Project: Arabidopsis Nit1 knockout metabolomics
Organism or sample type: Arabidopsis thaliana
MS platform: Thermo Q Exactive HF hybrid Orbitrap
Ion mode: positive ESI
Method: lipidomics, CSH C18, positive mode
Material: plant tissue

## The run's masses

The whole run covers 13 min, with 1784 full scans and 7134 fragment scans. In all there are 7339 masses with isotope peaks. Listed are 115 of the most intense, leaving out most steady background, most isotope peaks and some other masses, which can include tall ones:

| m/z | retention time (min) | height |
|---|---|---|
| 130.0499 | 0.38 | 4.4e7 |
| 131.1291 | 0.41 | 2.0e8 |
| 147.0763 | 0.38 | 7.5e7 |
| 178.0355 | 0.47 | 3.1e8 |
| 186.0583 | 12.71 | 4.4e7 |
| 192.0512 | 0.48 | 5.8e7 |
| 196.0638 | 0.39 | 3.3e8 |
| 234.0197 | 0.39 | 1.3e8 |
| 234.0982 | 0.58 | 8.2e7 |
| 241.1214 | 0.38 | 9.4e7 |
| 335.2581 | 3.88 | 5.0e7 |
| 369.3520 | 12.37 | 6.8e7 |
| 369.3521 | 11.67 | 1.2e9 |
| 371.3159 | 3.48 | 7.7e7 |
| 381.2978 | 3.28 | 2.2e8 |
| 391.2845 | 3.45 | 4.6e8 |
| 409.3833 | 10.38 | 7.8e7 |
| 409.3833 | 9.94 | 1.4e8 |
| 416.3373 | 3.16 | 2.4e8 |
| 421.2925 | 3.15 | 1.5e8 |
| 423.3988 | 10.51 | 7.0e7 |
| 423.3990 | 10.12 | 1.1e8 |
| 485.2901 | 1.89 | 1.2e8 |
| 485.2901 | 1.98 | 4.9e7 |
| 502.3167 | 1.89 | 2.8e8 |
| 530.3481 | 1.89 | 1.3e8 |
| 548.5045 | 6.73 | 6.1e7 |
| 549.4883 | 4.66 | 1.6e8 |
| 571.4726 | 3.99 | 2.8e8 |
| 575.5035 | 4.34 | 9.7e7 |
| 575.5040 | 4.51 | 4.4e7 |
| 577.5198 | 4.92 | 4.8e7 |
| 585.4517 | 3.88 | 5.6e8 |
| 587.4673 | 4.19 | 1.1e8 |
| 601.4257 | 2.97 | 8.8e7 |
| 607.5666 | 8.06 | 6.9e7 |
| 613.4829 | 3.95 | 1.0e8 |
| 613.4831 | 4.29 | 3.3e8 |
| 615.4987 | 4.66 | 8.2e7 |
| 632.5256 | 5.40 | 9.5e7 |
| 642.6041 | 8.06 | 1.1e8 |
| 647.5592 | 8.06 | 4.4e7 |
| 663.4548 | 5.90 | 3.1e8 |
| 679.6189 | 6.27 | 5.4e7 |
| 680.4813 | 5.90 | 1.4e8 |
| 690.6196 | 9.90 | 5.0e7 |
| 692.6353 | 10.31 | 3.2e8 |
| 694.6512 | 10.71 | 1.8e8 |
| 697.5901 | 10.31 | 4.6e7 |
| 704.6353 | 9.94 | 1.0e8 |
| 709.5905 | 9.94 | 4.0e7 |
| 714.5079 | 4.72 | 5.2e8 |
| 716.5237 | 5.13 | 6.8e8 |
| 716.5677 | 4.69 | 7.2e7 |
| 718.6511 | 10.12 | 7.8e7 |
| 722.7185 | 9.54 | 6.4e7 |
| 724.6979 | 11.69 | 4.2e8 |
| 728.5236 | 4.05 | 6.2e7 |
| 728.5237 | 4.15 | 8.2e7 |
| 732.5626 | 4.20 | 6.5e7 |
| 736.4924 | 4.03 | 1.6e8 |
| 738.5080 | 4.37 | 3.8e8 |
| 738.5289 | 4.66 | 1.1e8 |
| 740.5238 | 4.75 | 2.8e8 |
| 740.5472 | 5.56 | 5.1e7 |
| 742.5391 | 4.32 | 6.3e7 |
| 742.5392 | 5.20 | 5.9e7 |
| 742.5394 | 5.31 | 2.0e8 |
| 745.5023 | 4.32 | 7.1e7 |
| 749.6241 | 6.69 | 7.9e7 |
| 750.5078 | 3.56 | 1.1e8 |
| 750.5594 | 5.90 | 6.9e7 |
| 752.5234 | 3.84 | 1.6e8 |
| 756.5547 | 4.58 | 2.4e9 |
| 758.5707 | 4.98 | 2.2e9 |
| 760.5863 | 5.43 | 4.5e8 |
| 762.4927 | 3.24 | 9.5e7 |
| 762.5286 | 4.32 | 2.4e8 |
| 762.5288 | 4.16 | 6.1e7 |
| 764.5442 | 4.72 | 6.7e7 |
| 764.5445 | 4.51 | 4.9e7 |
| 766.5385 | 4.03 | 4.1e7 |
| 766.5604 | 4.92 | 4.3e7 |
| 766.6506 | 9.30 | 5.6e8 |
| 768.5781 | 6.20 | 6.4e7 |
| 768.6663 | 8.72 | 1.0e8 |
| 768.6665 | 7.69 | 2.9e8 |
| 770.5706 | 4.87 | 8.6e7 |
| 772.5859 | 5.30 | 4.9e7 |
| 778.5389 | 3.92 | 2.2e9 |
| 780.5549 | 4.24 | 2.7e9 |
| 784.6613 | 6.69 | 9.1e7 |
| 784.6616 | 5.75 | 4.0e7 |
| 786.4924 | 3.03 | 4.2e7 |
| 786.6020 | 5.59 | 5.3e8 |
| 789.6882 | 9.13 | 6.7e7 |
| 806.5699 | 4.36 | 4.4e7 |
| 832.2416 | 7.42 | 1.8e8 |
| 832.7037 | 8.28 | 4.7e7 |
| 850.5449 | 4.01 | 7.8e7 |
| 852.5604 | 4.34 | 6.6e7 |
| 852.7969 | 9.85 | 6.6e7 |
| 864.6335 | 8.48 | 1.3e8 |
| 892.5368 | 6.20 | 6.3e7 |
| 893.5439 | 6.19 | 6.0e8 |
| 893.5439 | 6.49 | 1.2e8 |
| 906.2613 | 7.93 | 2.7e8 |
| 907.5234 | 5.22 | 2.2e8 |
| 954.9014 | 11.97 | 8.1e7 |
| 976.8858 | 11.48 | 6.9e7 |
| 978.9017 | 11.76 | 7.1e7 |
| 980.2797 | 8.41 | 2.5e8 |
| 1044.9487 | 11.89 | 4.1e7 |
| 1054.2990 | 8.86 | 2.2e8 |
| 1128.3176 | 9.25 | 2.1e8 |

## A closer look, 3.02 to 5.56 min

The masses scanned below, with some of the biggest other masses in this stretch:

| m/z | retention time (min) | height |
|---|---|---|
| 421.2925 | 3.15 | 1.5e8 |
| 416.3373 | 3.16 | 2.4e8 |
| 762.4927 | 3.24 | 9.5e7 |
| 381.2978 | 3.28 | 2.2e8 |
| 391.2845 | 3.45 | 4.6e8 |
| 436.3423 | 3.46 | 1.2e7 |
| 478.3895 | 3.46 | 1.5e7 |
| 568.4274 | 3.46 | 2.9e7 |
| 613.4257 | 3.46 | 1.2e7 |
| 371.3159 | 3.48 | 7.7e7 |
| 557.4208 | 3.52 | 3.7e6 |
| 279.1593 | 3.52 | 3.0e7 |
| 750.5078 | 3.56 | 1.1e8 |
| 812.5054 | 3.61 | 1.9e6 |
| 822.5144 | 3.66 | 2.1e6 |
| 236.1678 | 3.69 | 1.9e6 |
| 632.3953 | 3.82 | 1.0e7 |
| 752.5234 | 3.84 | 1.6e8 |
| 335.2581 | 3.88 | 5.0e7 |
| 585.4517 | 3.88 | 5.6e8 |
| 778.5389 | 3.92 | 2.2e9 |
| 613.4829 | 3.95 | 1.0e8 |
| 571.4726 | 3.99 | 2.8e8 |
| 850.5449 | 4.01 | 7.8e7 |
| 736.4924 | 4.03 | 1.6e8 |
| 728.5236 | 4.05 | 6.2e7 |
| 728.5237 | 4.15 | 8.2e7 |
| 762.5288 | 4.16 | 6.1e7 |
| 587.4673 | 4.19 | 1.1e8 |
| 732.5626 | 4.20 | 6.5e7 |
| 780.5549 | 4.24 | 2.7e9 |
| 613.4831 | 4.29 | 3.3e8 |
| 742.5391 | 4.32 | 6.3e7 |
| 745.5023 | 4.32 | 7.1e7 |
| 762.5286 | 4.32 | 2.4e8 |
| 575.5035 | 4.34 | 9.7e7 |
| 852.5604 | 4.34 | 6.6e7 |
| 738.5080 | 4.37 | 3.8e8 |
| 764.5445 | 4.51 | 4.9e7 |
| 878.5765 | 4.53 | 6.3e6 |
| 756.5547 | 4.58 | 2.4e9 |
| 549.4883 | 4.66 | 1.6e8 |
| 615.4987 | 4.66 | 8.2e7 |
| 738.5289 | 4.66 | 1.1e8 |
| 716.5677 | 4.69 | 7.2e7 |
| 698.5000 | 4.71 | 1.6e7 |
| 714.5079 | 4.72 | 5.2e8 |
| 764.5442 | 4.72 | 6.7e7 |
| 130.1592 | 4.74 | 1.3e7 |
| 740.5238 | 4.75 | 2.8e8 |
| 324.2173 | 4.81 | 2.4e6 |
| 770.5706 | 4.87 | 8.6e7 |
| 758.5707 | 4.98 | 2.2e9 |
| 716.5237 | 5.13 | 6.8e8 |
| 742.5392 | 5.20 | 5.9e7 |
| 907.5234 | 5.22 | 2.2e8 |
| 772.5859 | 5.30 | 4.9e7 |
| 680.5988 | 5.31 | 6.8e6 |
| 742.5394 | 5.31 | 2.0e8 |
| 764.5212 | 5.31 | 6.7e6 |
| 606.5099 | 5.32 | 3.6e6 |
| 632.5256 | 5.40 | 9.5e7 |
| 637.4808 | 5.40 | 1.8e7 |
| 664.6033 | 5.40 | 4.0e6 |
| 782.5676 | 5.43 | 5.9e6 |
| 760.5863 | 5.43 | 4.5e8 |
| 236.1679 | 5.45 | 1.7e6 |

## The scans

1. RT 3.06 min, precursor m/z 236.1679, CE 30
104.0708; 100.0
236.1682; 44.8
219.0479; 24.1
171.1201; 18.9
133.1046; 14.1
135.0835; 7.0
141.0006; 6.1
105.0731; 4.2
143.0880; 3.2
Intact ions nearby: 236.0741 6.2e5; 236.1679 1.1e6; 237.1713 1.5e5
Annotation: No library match. Candidate ion formulas, none certain: C11H26NO2S+ 0.68. If C11H26NO2S+: assigned product ions: 171.1201 C10H19S+, 135.0835 C6H15OS+, 133.1046 C7H17S+, 104.0708 C4H10NO2+.

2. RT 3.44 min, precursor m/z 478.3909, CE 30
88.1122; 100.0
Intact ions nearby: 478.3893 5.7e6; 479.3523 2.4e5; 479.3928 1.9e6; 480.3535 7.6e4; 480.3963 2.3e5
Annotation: Ion formula probably C29H52NO4+.
Peaks: m/z 88.1122 C5H14N+

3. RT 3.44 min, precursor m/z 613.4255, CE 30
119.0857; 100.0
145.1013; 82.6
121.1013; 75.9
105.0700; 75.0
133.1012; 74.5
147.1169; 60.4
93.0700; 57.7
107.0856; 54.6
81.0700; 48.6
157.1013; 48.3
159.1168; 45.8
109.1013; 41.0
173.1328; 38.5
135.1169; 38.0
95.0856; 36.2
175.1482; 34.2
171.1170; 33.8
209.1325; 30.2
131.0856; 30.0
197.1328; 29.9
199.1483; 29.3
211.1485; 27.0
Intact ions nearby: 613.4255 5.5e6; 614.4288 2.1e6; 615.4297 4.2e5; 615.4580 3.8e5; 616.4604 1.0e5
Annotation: Ion formula probably C41H57O4+.
Peaks: m/z 81.0700 C6H9+; m/z 93.0700 C7H9+; m/z 95.0856 C7H11+; m/z 105.0700 C8H9+; m/z 107.0856 C8H11+; m/z 109.1013 C8H13+; m/z 119.0857 C9H11+; m/z 131.0856 C10H11+; m/z 133.1012 C10H13+; m/z 135.1169 C10H15+; m/z 145.1013 C11H13+; m/z 147.1169 C11H15+; m/z 157.1013 C12H13+; m/z 159.1168 C12H15+; m/z 171.1170 C13H15+; m/z 173.1328 C13H17+; m/z 175.1482 C13H19+; m/z 197.1328 C15H17+; m/z 199.1483 C15H19+; m/z 209.1325 C16H17+; m/z 211.1485 C16H19+

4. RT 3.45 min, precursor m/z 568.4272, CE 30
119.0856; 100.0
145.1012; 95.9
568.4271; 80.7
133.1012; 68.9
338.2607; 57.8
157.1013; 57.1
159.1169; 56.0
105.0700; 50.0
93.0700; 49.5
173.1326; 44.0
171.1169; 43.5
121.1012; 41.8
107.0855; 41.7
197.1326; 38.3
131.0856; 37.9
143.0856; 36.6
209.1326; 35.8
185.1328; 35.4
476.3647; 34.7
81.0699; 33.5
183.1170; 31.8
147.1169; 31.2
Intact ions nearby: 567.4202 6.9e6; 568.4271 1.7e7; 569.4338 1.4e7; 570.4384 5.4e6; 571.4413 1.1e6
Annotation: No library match. Candidate ion formulas, none certain: C38H54N3O+ 0.17. Low-mass fragments fit 173.1326 C13H17+, 171.1169 C13H15+, 159.1169 C12H15+, 157.1013 C12H13+, 147.1169 C11H15+, 145.1012 C11H13+, 143.0856 C11H11+, 133.1012 C10H13+, 131.0856 C10H11+, 119.0856 C9H11+, 107.0855 C8H11+, 105.0700 C8H9+, 93.0700 C7H9+, 81.0699 C6H9+.

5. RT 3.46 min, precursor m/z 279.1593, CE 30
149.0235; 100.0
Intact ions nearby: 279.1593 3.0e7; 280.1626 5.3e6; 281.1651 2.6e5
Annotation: [M+H]+ of C16H22O4; best candidate, uncertain: MEHP, CCCCC(CC)COC(=O)c1ccccc1C(=O)O. Class: Benzene and substituted derivatives.
Chance of each structure for C16H22O4 [M+H]+: MEHP, CCCCC(CC)COC(=O)c1ccccc1C(=O)O, p=0.66; Octyl hydrogen phthalate, CCCCCCCCOC(=O)c1ccccc1C(=O)O, p=0.04; other, p=0.30
Peaks: m/z 149.0235 C8H5O3+

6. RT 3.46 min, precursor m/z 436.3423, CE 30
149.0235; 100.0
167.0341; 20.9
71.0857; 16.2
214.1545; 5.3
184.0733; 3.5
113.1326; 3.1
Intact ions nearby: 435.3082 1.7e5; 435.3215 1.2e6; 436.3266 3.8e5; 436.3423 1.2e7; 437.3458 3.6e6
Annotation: Ion C26H46NO4+, likely [M+NH4]+ of C26H42O4; structure open. Class: Benzene and substituted derivatives.
Chance of each structure for C26H42O4 [M+NH4]+: Dinonyl phthalate, CCCCCCCCCOC(=O)c1ccccc1C(=O)OCCCCCCCCC, p=0.11; Octyl decyl phthalate, CCCCCCCCCCOC(=O)c1ccccc1C(=O)OCCCCCCCC, p=0.05; 1-O-heptyl 2-O-undecyl benzene-1,2-dicarboxylate, CCCCCCCCCCCOC(=O)c1ccccc1C(=O)OCCCCCCC, p=0.04; bis(2-ethylheptyl) benzene-1,2-dicarboxylate, CCCCCC(CC)COC(=O)c1ccccc1C(=O)OCC(CC)CCCCC, p=0.03; other, p=0.77
Peaks: m/z 71.0857 C5H11+; m/z 149.0235 C8H5O3+; m/z 167.0341 C8H7O4+

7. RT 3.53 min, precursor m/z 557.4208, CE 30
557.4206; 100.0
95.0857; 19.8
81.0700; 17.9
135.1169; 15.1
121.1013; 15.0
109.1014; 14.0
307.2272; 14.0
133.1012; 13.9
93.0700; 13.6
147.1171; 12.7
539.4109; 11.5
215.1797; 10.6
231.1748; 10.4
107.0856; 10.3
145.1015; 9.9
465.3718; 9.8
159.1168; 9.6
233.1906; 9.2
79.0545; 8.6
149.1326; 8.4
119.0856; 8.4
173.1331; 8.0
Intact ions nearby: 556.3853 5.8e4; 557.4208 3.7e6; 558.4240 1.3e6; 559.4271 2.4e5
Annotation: Composition C35H57O5+; not identified further.
Peaks: m/z 79.0545 C6H7+; m/z 81.0700 C6H9+; m/z 93.0700 C7H9+; m/z 95.0857 C7H11+; m/z 107.0856 C8H11+; m/z 109.1014 C8H13+; m/z 119.0856 C9H11+; m/z 133.1012 C10H13+; m/z 135.1169 C10H15+; m/z 145.1015 C11H13+; m/z 147.1171 C11H15+; m/z 149.1326 C11H17+; m/z 159.1168 C12H15+; m/z 173.1331 C13H17+; m/z 215.1797 C16H23+; m/z 231.1748 C16H23O+; m/z 233.1906 C16H25O+; m/z 307.2272 C19H31O3+; m/z 465.3718 C32H49O2+ (loss of C3H8O3); m/z 539.4109 C35H55O4+ (loss of H2O); m/z 557.4206 precursor

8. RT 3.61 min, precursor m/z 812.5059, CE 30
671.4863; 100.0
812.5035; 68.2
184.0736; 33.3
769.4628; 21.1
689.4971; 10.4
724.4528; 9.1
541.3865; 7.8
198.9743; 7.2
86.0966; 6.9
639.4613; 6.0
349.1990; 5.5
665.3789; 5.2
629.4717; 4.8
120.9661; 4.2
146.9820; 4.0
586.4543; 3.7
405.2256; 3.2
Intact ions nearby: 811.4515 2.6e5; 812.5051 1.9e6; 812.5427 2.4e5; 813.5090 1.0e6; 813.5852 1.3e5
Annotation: Ion formula probably C41H76NNaO11P+. This ion alone may not settle the call.
Peaks: m/z 86.0966 C5H12N+; m/z 146.9820 C2H5NaO4P+; m/z 349.1990 C18H30NaO5+; m/z 629.4717 C39H66O4P+; m/z 665.3789 C34H59NaO9P+; m/z 671.4863 C39H68NaO7+; m/z 724.4528 C37H68NNaO9P+ (loss of C4H8O2); m/z 769.4628 C39H71NaO11P+ (loss of C2H5N); m/z 812.5035 precursor

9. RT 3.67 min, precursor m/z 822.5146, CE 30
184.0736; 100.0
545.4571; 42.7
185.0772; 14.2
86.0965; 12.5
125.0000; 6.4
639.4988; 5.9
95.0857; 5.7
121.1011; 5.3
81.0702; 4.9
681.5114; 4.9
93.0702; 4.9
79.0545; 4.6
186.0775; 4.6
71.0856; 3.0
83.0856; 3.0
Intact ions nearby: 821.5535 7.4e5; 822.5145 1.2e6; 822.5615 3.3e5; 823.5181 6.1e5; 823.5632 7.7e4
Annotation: Formula only (level 4): ion C41H77NO13P+; adduct uncertain.
Peaks: m/z 79.0545 C6H7+; m/z 81.0702 C6H9+; m/z 86.0965 C5H12N+; m/z 93.0702 C7H9+; m/z 95.0857 C7H11+; m/z 125.0000 C2H6O4P+; m/z 184.0736 C5H15NO4P+; m/z 545.4571 C35H61O4+

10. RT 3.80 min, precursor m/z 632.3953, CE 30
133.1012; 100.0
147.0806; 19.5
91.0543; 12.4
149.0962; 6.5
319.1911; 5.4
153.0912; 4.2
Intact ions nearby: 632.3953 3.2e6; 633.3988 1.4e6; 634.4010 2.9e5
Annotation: The ion is best explained as C39H54NO6+.
Peaks: m/z 91.0543 C7H7+; m/z 133.1012 C10H13+; m/z 147.0806 C10H11O+; m/z 149.0962 C10H13O+; m/z 153.0912 C9H13O2+; m/z 319.1911 C19H27O4+

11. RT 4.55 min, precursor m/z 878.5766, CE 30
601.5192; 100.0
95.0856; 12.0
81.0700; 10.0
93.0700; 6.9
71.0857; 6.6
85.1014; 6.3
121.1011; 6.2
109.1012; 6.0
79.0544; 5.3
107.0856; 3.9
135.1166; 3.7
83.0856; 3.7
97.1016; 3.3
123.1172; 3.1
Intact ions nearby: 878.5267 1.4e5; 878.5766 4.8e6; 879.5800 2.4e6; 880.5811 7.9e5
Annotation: phosphatidylinositol; PI 36:3; C45H81O13P; [M+NH4]+. Only the total of carbons and double bonds is known.
Peaks: m/z 71.0857 C5H11+; m/z 79.0544 C6H7+; m/z 81.0700 C6H9+; m/z 85.1014 C6H13+; m/z 93.0700 C7H9+; m/z 95.0856 C7H11+; m/z 109.1012 C8H13+; m/z 601.5192 C39H69O4+

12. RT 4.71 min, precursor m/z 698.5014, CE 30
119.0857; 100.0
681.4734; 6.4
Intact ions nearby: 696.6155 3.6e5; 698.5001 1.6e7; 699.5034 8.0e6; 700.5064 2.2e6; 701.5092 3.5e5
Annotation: Ion C42H68NO7+, likely [M+NH4]+ of C42H64O7; structure open.
Chance of each structure for C42H64O7 [M+NH4]+: CCCCCCCCCCCCCCCCCC(=O)OCC(O)C1OC(c2ccc(C)c(C)c2)OC2COC(c3ccc(C)c(C)c3)OC21, p=0.33; other, p=0.67
Peaks: m/z 119.0857 C9H11+; m/z 681.4734 C42H65O7+ (loss of NH3)

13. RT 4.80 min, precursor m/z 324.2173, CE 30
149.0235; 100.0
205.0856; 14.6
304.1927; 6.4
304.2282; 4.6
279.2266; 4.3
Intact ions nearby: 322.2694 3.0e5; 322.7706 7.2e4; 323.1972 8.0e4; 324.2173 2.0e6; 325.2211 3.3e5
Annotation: Composition C18H30NO4+; not identified further. Class: Benzene and substituted derivatives. May be an in-source fragment.
Peaks: m/z 149.0235 C8H5O3+

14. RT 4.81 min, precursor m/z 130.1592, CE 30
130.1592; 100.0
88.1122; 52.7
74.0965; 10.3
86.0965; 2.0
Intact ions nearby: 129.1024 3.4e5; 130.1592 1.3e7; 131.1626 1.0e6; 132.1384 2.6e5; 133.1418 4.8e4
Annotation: Composition C8H20N+; not identified further. Class: Organonitrogen compounds.
Peaks: m/z 74.0965 C4H12N+ (loss of C4H8); m/z 88.1122 C5H14N+ (loss of C3H6); m/z 130.1592 precursor

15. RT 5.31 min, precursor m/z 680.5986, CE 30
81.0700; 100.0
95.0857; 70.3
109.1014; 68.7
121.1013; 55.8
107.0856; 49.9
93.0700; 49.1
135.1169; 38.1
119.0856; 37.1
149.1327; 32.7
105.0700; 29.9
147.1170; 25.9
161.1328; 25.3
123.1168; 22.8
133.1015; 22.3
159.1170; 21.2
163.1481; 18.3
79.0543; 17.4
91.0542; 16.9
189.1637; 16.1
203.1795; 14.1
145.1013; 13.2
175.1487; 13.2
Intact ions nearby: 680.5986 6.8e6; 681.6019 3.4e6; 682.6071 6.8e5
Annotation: Ion C45H78NO3+, likely [M+NH4]+ of C45H74O3; structure open.
Peaks: m/z 79.0543 C6H7+; m/z 81.0700 C6H9+; m/z 91.0542 C7H7+; m/z 93.0700 C7H9+; m/z 95.0857 C7H11+; m/z 105.0700 C8H9+; m/z 107.0856 C8H11+; m/z 109.1014 C8H13+; m/z 119.0856 C9H11+; m/z 123.1168 C9H15+; m/z 133.1015 C10H13+; m/z 135.1169 C10H15+; m/z 145.1013 C11H13+; m/z 147.1170 C11H15+; m/z 149.1327 C11H17+; m/z 159.1170 C12H15+; m/z 161.1328 C12H17+; m/z 163.1481 C12H19+; m/z 175.1487 C13H19+; m/z 189.1637 C14H21+; m/z 203.1795 C15H23+

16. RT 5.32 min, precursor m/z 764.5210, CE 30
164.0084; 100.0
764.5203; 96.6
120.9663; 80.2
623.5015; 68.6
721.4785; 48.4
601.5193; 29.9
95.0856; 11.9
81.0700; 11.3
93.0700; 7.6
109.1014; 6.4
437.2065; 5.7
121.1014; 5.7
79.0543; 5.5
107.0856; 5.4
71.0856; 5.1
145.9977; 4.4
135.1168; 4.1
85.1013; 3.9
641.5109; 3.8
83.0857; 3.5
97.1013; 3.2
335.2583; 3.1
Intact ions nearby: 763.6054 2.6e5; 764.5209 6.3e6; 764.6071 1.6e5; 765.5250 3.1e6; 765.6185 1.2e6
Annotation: Ion C41H76NNaO8P+, likely [M+Na]+ of C41H76NO8P; structure open. Class: Glycerophospholipids.
Peaks: m/z 71.0856 C5H11+; m/z 79.0543 C6H7+; m/z 81.0700 C6H9+; m/z 93.0700 C7H9+; m/z 95.0856 C7H11+; m/z 107.0856 C8H11+; m/z 109.1014 C8H13+; m/z 135.1168 C10H15+; m/z 145.9977 C2H6NNaO3P+; m/z 164.0084 C2H8NNaO4P+; m/z 437.2065 C21H35NaO6P+; m/z 601.5193 C39H69O4+; m/z 623.5015 C39H68NaO4+; m/z 721.4785 C39H71NaO8P+ (loss of C2H5N); m/z 764.5203 precursor

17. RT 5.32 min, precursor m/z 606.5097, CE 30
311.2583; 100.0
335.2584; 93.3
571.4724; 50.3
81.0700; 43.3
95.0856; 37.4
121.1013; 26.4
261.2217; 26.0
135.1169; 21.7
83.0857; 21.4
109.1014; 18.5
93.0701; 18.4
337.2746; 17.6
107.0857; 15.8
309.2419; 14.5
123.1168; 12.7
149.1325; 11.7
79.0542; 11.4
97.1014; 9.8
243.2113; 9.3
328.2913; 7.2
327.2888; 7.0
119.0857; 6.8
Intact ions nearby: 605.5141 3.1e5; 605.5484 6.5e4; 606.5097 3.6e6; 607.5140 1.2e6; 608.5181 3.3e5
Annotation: Fragments are those of a diacylglycerol. Mass fits DG 16:1_18:3, C37H64O5, as [M+NH4]+. Double-bond positions are not determined.
Peaks: m/z 79.0542 C6H7+; m/z 81.0700 C6H9+; m/z 83.0857 C6H11+; m/z 93.0701 C7H9+; m/z 95.0856 C7H11+; m/z 97.1014 C7H13+; m/z 107.0857 C8H11+; m/z 109.1014 C8H13+; m/z 119.0857 C9H11+; m/z 123.1168 C9H15+; m/z 135.1169 C10H15+; m/z 149.1325 C11H17+; m/z 243.2113 C18H27+; m/z 261.2217 C18H29O+; m/z 309.2419 C19H33O3+; m/z 311.2583 C19H35O3+; m/z 327.2888 C20H39O3+; m/z 335.2584 C21H35O3+; m/z 337.2746 C21H37O3+; m/z 571.4724 C37H63O4+ (loss of H2O + NH3)

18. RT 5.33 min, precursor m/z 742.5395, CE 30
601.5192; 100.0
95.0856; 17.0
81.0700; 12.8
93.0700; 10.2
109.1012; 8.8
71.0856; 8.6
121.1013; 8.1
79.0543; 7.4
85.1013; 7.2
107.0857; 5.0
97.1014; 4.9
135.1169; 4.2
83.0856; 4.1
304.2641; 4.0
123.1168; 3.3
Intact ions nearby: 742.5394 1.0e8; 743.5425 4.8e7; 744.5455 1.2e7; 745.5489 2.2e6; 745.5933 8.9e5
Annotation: Appears at about the same time as scan 16, and together they fit one molecule, C41H76NO8P, as [M+Na]+ there and [M+H]+ here. Level 3: PE 36:3 | C41H76NO8P | [M+H]+. Only the total of carbons and double bonds is known.
Peaks: m/z 71.0856 C5H11+; m/z 79.0543 C6H7+; m/z 81.0700 C6H9+; m/z 83.0856 C6H11+; m/z 85.1013 C6H13+; m/z 93.0700 C7H9+; m/z 95.0856 C7H11+; m/z 97.1014 C7H13+; m/z 107.0857 C8H11+; m/z 109.1012 C8H13+; m/z 135.1169 C10H15+; m/z 304.2641 C20H34NO+; m/z 601.5192 C39H69O4+

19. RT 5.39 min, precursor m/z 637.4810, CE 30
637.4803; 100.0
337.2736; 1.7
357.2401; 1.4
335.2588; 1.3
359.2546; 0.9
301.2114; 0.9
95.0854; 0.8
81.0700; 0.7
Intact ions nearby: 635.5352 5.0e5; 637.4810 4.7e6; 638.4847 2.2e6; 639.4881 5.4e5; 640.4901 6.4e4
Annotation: Ion C39H66NaO5+, likely [M+Na]+ of C39H66O5; structure open. Class: Glycerolipids.
Peaks: m/z 81.0700 C6H9+; m/z 95.0854 C7H11+; m/z 335.2588 C21H35O3+; m/z 337.2736 C21H37O3+; m/z 357.2401 C21H34NaO3+; m/z 637.4803 precursor

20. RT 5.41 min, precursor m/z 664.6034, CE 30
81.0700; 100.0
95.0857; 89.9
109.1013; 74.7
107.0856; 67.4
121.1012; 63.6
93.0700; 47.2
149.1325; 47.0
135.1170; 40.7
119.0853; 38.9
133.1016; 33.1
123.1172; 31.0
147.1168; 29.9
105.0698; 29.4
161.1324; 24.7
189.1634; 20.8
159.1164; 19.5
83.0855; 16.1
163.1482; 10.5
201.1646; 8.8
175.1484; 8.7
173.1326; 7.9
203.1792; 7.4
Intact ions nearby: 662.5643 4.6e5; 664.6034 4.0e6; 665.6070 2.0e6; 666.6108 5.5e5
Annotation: Ion C45H78NO2+, likely [M+NH4]+ of C45H74O2; structure open. Class: Prenol lipids.
Chance of each structure for C45H74O2 [M+NH4]+: CC(C)=CCCC(C)=CCCC(C)=CCCC(C)C(=O)CCC(C)=CCCC(C)=CCCC(C)=CCCC(C)=CCCC(C)=CCO, p=0.05; CC(=CCCC(C)=CCCC(C)=CCCC(C)=CCCC(C)=CCCC(C)=CCCC(C)=CCCC(C)=CCO)CC=CC(C)(C)O, p=0.04; CC(C)=CCCC(C)=CCCC(C)=CCCC(C)=CCCC(C)=CCCC(C)=CCCC(C)=CCCC(C)=CCCC1(C)OC1CO, p=0.04; CC(C)=CCCC(C)=CCCC(C)=CCCC(C)=CCCC(C)=CCCC1(C)OC1CCC(C)=CCCC(C)=CCCC(C)=CCO, p=0.04; other, p=0.83
Peaks: m/z 81.0700 C6H9+; m/z 83.0855 C6H11+; m/z 93.0700 C7H9+; m/z 95.0857 C7H11+; m/z 105.0698 C8H9+; m/z 107.0856 C8H11+; m/z 109.1013 C8H13+; m/z 119.0853 C9H11+; m/z 123.1172 C9H15+; m/z 133.1016 C10H13+; m/z 135.1170 C10H15+; m/z 147.1168 C11H15+; m/z 149.1325 C11H17+; m/z 159.1164 C12H15+; m/z 161.1324 C12H17+; m/z 163.1482 C12H19+; m/z 173.1326 C13H17+; m/z 175.1484 C13H19+; m/z 189.1634 C14H21+; m/z 201.1646 C15H21+; m/z 203.1792 C15H23+

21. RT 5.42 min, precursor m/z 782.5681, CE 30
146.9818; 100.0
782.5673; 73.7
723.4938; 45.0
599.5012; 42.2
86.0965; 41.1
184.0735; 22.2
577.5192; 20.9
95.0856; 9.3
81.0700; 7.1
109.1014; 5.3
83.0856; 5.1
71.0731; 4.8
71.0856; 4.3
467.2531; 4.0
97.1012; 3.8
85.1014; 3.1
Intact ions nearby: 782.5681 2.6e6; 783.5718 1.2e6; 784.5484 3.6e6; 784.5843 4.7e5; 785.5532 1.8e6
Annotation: [M+Na]+ of PC 34:1, C42H82NO8P.
Peaks: m/z 71.0856 C5H11+; m/z 81.0700 C6H9+; m/z 83.0856 C6H11+; m/z 86.0965 C5H12N+; m/z 95.0856 C7H11+; m/z 109.1014 C8H13+; m/z 146.9818 C2H5NaO4P+; m/z 577.5192 C37H69O4+; m/z 599.5012 C37H68NaO4+; m/z 723.4938 C39H73NaO8P+ (loss of C3H9N); m/z 782.5673 precursor

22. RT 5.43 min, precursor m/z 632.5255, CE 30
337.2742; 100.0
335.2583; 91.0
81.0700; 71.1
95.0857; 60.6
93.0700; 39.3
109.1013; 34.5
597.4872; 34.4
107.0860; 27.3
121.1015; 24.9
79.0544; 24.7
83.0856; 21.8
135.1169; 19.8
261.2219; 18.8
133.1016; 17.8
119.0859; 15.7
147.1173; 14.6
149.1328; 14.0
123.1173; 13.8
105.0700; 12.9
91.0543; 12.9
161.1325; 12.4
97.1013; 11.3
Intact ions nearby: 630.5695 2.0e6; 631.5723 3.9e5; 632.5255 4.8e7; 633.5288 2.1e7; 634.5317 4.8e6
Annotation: Appears at about the same time as scan 19, and together they fit one molecule, C39H66O5, as [M+Na]+ there and [M+NH4]+ here. Fragments are those of a diacylglycerol. Mass fits DG 18:2_18:3, C39H66O5, as [M+NH4]+.
Peaks: m/z 79.0544 C6H7+; m/z 81.0700 C6H9+; m/z 83.0856 C6H11+; m/z 91.0543 C7H7+; m/z 93.0700 C7H9+; m/z 95.0857 C7H11+; m/z 97.1013 C7H13+; m/z 105.0700 C8H9+; m/z 107.0860 C8H11+; m/z 109.1013 C8H13+; m/z 119.0859 C9H11+; m/z 123.1173 C9H15+; m/z 133.1016 C10H13+; m/z 135.1169 C10H15+; m/z 147.1173 C11H15+; m/z 149.1328 C11H17+; m/z 161.1325 C12H17+; m/z 261.2219 C18H29O+; m/z 335.2583 C21H35O3+; m/z 337.2742 C21H37O3+; m/z 597.4872 C39H65O4+ (loss of H2O + NH3)

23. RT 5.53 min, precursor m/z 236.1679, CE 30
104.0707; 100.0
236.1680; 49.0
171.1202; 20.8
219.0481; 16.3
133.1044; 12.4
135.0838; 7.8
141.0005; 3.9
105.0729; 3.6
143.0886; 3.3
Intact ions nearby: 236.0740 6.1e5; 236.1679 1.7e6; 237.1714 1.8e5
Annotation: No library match. Candidate ion formulas, none certain: C11H26NO2S+ 0.79. If C11H26NO2S+: fragment formulas: 171.1202 C10H19S+, 135.0838 C6H15OS+, 133.1044 C7H17S+, 104.0707 C4H10NO2+.

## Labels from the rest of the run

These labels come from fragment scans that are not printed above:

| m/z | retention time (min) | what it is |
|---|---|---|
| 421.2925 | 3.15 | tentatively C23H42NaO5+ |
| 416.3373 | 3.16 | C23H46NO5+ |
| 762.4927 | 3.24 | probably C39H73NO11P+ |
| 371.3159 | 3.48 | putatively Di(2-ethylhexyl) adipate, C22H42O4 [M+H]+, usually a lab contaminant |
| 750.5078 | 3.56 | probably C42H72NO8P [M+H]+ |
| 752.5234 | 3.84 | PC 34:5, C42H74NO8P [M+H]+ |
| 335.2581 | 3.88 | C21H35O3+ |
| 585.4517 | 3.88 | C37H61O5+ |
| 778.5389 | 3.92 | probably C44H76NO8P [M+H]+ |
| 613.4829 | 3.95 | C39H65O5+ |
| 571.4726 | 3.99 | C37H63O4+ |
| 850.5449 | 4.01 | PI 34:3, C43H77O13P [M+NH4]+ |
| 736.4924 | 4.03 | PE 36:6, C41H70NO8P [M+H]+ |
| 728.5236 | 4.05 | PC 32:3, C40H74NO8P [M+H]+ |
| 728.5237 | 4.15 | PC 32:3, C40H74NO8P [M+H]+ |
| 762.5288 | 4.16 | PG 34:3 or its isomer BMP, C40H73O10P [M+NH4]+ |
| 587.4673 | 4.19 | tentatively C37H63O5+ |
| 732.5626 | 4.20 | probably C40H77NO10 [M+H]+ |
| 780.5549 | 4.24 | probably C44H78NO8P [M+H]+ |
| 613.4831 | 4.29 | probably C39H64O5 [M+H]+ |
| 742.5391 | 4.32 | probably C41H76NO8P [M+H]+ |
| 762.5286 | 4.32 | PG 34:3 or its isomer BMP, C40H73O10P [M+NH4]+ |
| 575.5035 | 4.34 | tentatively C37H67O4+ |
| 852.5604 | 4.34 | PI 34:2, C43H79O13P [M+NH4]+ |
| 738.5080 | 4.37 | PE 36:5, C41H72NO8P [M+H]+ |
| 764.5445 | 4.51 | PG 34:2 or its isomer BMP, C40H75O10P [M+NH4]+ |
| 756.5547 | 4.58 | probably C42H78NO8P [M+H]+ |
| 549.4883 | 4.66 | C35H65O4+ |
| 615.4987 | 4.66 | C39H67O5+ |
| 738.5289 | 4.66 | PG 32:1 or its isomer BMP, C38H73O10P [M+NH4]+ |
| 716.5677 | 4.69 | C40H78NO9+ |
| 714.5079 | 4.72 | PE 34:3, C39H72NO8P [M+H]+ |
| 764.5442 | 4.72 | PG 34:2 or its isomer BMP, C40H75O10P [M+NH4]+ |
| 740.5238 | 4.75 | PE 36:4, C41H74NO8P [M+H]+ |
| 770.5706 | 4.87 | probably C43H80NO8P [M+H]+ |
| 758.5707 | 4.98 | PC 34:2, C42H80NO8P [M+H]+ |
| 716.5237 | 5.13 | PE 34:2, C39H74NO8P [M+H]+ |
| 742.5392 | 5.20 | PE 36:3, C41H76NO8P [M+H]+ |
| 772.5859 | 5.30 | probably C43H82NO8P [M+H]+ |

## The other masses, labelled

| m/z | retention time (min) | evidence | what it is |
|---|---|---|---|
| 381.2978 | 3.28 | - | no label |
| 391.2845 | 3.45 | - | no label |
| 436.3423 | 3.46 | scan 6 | probably C26H42O4 [M+NH4]+ |
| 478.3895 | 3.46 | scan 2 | tentatively C29H52NO4+ |
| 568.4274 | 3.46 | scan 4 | no label |
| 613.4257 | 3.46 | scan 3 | tentatively C41H57O4+ |
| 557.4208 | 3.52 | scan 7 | C35H57O5+ |
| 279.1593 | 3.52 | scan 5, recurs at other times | tentatively MEHP, C16H22O4 [M+H]+, usually a lab contaminant (perhaps background, or a peak's tail) |
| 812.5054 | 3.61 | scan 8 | tentatively C41H76NNaO11P+ |
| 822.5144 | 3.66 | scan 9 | C41H77NO13P+ |
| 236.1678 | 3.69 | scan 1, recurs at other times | no label (perhaps background, or a peak's tail) |
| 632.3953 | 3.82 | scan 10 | C39H54NO6+ |
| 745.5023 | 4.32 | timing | probably [M+H]+ of the molecule that gives 762.5286 (PG 34:3 or its isomer BMP) |
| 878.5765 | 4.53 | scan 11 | PI 36:3, C45H81O13P [M+NH4]+ |
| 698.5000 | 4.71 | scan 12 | probably C42H64O7 [M+NH4]+ |
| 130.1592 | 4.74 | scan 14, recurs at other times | C8H20N+ (perhaps background, or a peak's tail) |
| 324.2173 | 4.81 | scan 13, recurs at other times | C18H30NO4+ (perhaps background, or a peak's tail) |
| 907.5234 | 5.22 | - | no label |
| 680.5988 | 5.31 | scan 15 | probably C45H74O3 [M+NH4]+ |
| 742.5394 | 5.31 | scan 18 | PE 36:3, C41H76NO8P [M+H]+ |
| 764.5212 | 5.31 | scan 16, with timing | probably [M+Na]+ of the molecule that gives 742.5394 (PE 36:3) |
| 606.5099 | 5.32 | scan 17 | DG 16:1_18:3, C37H64O5 [M+NH4]+ |
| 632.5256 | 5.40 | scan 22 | DG 18:2_18:3, C39H66O5 [M+NH4]+ |
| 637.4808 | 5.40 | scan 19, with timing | probably [M+Na]+ of the molecule that gives 632.5256 (DG 18:2_18:3) |
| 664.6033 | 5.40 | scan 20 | probably C45H74O2 [M+NH4]+ |
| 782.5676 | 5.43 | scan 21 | PC 34:1, C42H82NO8P [M+Na]+ |
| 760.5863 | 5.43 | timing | probably [M+H]+ of the molecule that gives 782.5676 (PC 34:1) |
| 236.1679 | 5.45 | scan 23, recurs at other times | no label (perhaps background, or a peak's tail) |

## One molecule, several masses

- At 4.32 min, 2 masses probably come from one molecule, PG 34:3 or its isomer BMP (C40H73O10P): 762.5286 [M+NH4]+ and 745.5023 [M+H]+.
- At 5.31 min, 2 masses probably come from one molecule, PE 36:3 (C41H76NO8P): 742.5394 [M+H]+ and 764.5212 [M+Na]+.
- At 5.40 min, 2 masses probably come from one molecule, DG 18:2_18:3 (C39H66O5): 632.5256 [M+NH4]+ and 637.4808 [M+Na]+.
- At 5.43 min, 2 masses probably come from one molecule, PC 34:1 (C42H82NO8P): 782.5676 [M+Na]+ and 760.5863 [M+H]+.